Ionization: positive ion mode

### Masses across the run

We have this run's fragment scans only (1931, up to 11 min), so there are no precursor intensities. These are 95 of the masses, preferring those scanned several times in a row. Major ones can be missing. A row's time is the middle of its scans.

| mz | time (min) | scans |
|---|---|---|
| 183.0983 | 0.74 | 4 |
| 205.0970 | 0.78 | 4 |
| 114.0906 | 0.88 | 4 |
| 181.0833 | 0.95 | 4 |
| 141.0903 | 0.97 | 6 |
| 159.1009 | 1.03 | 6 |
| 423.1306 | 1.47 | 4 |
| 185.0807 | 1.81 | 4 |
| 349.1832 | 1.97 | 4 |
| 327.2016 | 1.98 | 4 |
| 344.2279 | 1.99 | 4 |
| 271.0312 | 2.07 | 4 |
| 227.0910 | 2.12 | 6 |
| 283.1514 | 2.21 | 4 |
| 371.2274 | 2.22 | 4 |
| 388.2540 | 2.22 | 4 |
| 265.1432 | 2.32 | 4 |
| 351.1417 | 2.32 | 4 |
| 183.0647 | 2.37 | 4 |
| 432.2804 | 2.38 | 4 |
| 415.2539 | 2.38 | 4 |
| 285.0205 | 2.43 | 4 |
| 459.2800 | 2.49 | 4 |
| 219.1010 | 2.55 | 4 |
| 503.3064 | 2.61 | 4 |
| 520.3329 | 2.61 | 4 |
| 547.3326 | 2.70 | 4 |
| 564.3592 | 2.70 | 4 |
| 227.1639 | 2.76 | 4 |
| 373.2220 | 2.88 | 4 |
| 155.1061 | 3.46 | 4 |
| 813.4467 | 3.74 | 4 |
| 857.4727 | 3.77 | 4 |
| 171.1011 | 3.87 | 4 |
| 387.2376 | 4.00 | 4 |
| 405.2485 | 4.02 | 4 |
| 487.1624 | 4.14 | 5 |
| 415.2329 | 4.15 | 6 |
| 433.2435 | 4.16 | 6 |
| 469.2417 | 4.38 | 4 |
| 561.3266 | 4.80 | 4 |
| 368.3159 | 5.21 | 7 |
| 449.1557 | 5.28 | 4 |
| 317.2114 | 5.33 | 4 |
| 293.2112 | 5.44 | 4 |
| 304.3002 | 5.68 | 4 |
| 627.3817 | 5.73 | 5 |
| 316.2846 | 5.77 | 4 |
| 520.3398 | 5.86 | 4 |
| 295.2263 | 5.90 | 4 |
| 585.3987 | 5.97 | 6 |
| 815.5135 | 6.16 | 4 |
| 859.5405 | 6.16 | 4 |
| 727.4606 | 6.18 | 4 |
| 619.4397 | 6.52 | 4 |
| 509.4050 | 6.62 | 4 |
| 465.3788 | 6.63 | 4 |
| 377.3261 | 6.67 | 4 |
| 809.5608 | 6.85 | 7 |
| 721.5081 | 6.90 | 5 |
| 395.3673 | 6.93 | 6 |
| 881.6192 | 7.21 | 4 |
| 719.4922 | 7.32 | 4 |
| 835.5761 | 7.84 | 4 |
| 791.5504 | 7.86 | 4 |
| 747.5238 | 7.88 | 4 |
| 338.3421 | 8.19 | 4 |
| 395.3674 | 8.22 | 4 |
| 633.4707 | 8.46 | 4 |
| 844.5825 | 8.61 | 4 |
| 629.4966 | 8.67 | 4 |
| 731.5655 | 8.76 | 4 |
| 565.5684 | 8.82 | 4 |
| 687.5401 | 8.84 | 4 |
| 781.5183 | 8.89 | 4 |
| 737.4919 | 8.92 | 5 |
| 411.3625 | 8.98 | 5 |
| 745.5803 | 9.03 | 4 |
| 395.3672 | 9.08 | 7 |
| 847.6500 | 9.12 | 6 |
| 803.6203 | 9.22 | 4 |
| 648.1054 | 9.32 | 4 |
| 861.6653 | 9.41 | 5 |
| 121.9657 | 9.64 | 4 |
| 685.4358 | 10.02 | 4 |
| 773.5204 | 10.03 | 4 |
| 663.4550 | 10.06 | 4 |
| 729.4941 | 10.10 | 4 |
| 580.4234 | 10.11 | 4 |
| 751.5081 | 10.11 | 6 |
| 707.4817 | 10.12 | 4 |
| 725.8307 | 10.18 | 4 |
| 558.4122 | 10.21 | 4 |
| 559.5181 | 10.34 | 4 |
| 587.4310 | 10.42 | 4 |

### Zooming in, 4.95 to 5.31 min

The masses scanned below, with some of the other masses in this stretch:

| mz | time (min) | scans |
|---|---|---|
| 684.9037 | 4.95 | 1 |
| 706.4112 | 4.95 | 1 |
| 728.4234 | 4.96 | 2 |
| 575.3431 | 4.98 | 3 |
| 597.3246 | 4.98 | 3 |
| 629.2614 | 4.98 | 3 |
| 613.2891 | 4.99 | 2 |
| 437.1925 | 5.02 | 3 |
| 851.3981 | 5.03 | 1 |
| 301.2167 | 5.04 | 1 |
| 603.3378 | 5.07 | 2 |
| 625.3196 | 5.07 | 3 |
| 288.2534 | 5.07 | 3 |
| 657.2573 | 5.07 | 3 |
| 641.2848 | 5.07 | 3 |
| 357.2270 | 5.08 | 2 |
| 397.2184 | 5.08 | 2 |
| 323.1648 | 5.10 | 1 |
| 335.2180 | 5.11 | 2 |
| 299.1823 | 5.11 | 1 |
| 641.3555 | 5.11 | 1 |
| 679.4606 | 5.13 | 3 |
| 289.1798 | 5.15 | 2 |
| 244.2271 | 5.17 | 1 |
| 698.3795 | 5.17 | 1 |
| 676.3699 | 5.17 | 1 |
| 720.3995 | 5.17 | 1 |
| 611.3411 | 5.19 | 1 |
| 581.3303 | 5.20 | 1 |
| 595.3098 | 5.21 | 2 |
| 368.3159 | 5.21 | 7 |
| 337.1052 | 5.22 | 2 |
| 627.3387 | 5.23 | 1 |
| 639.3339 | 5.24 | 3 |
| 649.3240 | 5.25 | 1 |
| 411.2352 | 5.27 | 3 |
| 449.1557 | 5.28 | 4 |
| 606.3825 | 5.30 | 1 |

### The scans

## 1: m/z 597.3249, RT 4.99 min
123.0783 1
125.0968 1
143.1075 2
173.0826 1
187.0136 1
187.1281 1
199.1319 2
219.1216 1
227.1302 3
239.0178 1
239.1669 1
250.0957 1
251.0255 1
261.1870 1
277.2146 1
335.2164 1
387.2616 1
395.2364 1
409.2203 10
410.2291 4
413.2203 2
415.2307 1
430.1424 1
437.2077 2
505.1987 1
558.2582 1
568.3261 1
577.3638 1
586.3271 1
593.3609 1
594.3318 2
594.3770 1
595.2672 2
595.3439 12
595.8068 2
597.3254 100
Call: Ion formula C29H50NaO11+; adduct and structure open. A better scan would help confirm this.

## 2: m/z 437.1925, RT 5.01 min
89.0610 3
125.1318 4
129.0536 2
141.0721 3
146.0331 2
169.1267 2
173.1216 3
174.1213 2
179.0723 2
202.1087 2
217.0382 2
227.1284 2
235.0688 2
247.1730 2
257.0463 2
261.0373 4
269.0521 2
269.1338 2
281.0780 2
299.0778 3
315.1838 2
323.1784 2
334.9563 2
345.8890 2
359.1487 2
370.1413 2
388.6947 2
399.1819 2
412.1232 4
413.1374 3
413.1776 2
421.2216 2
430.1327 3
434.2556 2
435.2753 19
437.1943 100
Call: Best ion formula, uncertain: C24H30NaO6+. A better scan would help confirm this.

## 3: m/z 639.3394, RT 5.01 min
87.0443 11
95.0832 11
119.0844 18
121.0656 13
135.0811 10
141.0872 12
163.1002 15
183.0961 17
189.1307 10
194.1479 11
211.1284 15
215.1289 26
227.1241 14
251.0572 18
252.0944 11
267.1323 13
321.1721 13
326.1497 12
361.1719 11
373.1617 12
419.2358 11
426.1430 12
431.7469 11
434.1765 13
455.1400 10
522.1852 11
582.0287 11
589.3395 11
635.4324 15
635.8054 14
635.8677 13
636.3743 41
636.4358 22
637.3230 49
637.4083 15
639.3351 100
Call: Fragments with one fitting formula: 119.0844 C9H11+, 87.0443 C4H7O2+. No confident formula. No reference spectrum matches.

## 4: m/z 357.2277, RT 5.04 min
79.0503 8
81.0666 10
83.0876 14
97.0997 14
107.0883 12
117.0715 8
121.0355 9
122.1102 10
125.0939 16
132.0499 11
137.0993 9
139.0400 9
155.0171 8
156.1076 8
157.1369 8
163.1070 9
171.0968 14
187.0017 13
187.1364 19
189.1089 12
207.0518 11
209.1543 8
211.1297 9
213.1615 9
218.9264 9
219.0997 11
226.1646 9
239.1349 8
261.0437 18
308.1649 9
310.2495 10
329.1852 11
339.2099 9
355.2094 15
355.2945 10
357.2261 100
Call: Best ion formula, uncertain: C19H33O6+. A better scan would help confirm this. Some main peaks are unassigned, so the spectrum may be mixed.

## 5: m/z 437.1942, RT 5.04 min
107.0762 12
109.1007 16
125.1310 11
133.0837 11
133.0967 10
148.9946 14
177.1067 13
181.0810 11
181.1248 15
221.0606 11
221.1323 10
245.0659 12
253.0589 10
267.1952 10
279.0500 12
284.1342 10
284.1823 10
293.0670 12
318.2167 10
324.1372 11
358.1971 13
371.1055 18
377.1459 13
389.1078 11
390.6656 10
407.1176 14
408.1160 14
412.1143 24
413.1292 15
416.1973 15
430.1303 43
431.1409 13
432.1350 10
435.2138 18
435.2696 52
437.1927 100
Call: Best ion formula, uncertain: C24H30NaO6+. A better scan would help confirm this. Some main peaks are unassigned, so the spectrum may be mixed.

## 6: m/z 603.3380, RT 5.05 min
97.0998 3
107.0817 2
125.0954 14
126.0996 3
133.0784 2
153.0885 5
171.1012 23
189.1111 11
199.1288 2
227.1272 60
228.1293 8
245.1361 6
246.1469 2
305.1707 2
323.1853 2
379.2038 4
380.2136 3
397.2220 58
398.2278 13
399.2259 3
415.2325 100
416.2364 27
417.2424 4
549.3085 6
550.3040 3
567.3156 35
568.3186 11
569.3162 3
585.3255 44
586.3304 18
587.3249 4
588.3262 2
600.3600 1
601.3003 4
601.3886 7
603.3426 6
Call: Best ion formula, uncertain: C30H51O12+.
Fragment ions: m/z 125.0954 C8H13O+ | m/z 171.1012 C9H15O3+ | m/z 189.1111 C9H17O4+ | m/z 227.1272 C12H19O4+ | m/z 397.2220 C21H33O7+ | m/z 415.2325 C21H35O8+ (C9H16O4 lost) | m/z 567.3156 C30H47O10+ (2 H2O lost) | m/z 585.3255 C30H49O11+ (H2O lost)

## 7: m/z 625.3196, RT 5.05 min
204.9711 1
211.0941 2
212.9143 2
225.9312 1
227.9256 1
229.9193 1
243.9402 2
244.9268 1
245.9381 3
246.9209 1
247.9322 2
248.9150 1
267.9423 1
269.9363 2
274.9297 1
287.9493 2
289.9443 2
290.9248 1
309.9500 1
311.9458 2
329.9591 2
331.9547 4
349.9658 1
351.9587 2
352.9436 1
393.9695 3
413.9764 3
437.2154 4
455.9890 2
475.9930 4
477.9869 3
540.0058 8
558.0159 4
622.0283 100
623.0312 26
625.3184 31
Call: Best ion formula, uncertain: C30H50NaO12+. Another ion of the same compound would help confirm this. Some main peaks are unassigned, so the spectrum may be mixed.

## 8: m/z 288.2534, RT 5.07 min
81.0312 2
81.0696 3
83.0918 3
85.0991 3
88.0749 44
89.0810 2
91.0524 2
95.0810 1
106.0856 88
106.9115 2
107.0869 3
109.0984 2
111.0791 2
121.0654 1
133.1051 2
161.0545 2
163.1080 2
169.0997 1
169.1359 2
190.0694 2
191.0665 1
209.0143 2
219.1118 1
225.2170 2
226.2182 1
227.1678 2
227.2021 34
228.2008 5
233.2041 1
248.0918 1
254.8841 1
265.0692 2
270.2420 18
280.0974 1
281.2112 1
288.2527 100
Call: [M+H]+ of C16H33NO3; a weak lead is Lauryl diethanolamide, CCCCCCCCCCCC(=O)N(CCO)CCO or something close to it. A better scan would help confirm this.
Fragment ions: m/z 88.0749 C4H10NO+ | m/z 106.0856 C4H12NO2+ (C12H22O lost) | m/z 270.2420 C16H32NO2+ (H2O lost) | m/z 288.2527 precursor

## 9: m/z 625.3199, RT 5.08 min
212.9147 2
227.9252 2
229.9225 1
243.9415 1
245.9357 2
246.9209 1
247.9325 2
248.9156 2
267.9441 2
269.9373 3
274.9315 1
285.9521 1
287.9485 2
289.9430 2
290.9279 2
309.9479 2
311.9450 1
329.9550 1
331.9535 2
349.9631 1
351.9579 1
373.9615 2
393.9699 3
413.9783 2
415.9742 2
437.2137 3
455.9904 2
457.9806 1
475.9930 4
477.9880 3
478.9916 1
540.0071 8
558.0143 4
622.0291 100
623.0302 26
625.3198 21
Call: Best ion formula, uncertain: C30H50NaO12+. Another ion of the same compound would help confirm this. Some main peaks are unassigned, so the spectrum may be mixed.

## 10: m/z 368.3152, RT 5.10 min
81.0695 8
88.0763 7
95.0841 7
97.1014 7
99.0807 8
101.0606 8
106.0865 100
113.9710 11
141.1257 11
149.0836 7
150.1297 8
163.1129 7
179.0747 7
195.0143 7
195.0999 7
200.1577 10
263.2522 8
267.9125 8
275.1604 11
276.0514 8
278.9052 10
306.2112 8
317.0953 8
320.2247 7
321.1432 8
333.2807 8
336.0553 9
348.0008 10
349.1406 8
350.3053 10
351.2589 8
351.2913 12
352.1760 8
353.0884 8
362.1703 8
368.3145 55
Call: A weak lead: FA 18:2 amide of diethanolamine, C22H41NO3, [M+H]+.
Fragment ions: m/z 81.0695 C6H9+ | m/z 88.0763 C4H10NO+ | m/z 97.1014 C7H13+ | m/z 99.0807 C6H11O+ | m/z 106.0865 C4H12NO2+ | m/z 195.0999 C11H15O3+ | m/z 350.3053 C22H40NO2+ (H2O lost) | m/z 368.3145 precursor

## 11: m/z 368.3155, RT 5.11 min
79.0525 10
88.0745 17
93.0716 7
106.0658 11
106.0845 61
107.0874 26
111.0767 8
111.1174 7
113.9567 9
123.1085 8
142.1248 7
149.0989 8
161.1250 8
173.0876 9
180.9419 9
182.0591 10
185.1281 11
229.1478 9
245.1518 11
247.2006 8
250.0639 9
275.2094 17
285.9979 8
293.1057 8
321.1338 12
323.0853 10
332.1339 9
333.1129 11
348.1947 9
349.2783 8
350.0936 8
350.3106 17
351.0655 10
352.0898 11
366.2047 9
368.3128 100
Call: Best ion formula, uncertain: C22H42NO3+. Some main peaks are unassigned, so the spectrum may be mixed.

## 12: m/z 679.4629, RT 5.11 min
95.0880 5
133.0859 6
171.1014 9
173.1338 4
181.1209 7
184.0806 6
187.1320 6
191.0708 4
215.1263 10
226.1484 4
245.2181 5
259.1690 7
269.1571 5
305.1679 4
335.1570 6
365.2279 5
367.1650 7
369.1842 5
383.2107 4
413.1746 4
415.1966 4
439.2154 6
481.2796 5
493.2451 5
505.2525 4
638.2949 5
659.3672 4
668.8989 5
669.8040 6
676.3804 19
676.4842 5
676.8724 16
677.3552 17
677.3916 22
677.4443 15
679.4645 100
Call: Fragments with one fitting formula: 171.1014 C9H15O3+, 133.0859 C6H13O3+. Commonly read as 133.0859 (polyethylene glycol unit), though other structures fit. No confident formula. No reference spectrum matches.

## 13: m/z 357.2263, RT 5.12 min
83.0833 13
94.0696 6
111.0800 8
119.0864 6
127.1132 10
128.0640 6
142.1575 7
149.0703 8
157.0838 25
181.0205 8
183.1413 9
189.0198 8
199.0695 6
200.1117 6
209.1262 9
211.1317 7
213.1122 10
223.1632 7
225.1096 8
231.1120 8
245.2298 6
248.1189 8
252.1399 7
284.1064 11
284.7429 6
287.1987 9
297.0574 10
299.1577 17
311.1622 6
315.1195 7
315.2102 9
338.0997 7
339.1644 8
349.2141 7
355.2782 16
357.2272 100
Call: Best ion formula, uncertain: C19H33O6+. A better scan would help confirm this.

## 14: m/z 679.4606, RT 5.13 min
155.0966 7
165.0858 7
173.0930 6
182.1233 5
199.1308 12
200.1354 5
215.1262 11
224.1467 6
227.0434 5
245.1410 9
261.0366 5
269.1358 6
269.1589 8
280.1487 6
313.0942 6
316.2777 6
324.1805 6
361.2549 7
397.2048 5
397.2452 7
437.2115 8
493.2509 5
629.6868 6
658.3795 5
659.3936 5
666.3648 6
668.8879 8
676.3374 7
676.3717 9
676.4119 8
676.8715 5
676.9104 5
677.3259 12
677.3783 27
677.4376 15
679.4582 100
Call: Ion formula C33H68NaO12+; adduct and structure open. Another ion of the same compound would help confirm this.

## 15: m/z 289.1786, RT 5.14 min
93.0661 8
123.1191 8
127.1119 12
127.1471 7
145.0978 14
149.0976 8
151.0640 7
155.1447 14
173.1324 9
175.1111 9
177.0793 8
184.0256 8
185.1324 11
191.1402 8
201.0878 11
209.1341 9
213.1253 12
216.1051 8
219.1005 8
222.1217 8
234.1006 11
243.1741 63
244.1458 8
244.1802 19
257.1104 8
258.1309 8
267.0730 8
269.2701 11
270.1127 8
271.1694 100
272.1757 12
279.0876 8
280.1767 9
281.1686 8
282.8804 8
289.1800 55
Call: Formula candidates: C18H25O3+, score 0.93. If C18H25O3+: peaks explained: 271.1694 C18H23O2+, 243.1741 C17H23O+, 219.1005 C13H15O3+, 185.1324 C14H17+, 175.1111 C12H15O+, 173.1324 C13H17+, 127.1471 C9H19+, 127.1119 C8H15O+. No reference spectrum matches.

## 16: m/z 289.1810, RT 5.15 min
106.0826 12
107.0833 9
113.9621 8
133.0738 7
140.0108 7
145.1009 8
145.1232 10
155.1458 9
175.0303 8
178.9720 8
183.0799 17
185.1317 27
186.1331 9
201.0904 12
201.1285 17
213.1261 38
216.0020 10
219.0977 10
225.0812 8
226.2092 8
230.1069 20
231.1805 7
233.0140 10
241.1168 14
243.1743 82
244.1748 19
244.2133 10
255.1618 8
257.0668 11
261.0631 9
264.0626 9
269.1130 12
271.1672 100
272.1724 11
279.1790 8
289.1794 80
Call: Best ion formula, uncertain: C18H25O3+.
Fragment ions: m/z 145.1009 C11H13+ (C7H12O3 lost) | m/z 185.1317 C14H17+ (C4H8O3 lost) | m/z 201.0904 C13H13O2+ (C5H12O lost) | m/z 213.1261 C15H17O+ (C3H8O2 lost) | m/z 243.1743 C17H23O+ (CH2O2 lost) | m/z 271.1672 C18H23O2+ (H2O lost) | m/z 289.1794 precursor
Ranked candidates for C18H24O3 [M+H]+: C=CC1C2CCC3=CC(=O)CCC3C2CCC1(C)C(=O)O 0.14 | something else 0.86

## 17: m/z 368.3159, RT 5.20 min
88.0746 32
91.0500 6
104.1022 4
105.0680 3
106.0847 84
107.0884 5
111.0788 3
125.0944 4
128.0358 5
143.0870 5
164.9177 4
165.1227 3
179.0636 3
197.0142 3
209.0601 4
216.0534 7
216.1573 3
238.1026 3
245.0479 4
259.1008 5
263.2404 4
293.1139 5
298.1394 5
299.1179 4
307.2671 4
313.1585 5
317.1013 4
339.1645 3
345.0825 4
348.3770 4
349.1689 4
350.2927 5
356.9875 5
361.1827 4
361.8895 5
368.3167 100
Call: Best ion formula, uncertain: C22H42NO3+.

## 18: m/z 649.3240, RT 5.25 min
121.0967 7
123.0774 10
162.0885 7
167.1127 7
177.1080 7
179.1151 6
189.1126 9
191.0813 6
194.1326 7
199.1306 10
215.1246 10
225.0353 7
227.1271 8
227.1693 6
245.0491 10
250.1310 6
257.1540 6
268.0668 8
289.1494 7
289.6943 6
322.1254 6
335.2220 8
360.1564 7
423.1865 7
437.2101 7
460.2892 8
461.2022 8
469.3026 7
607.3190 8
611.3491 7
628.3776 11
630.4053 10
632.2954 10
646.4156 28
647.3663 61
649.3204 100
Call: Losses from the precursor: NH3 to 632.2954. Fragments with one fitting formula: 121.0967 C4H13N2O2+. No confident formula. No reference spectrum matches.

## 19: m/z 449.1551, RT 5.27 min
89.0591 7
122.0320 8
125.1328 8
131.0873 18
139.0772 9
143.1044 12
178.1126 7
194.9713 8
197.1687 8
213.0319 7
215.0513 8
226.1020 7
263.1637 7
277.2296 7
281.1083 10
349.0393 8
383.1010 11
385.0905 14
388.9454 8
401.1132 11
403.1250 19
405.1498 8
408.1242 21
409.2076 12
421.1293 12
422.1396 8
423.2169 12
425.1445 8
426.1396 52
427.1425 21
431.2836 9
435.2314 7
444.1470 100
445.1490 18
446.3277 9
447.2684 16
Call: Fragments with one fitting formula: 125.1328 C9H17+, 89.0591 C4H9O2+. No confident formula. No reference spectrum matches.

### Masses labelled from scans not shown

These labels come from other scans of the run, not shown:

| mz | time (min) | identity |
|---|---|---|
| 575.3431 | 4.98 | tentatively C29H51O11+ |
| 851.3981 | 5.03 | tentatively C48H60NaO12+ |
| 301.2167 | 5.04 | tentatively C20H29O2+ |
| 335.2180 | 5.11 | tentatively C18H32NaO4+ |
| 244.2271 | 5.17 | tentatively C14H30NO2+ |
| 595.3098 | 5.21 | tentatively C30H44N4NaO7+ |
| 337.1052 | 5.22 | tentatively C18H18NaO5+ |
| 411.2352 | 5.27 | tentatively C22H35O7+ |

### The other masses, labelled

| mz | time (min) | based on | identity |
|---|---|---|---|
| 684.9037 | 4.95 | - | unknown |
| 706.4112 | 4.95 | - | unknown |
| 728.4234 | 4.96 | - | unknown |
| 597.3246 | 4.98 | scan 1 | probably C29H50NaO11+ |
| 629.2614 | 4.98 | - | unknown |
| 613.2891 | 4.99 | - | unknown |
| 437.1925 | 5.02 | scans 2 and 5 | tentatively C24H30NaO6+ |
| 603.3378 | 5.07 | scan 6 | tentatively C30H51O12+ |
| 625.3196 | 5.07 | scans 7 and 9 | tentatively C30H50NaO12+ (the spectrum may be mixed) |
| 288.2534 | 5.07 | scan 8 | tentatively Lauryl diethanolamide or an isomer, C16H33NO3 [M+H]+, usually a lab contaminant |
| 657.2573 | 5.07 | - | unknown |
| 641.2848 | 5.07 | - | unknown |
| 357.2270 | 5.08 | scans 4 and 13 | tentatively C19H33O6+ (the spectrum may be mixed) |
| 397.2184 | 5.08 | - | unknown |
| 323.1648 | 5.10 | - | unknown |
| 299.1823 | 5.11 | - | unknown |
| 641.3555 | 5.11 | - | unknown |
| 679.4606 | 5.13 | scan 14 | probably C33H68NaO12+ |
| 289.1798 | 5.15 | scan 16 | tentatively C18H25O3+ |
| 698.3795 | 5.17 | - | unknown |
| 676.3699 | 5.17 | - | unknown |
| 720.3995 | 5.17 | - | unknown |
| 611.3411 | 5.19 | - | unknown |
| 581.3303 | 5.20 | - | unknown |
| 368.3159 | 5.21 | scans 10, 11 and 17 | tentatively FA 18:2 amide of diethanolamine, C22H41NO3 [M+H]+, usually a lab contaminant |
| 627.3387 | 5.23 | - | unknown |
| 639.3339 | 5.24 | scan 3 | unknown |
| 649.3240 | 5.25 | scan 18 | unknown |
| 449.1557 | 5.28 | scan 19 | unknown |
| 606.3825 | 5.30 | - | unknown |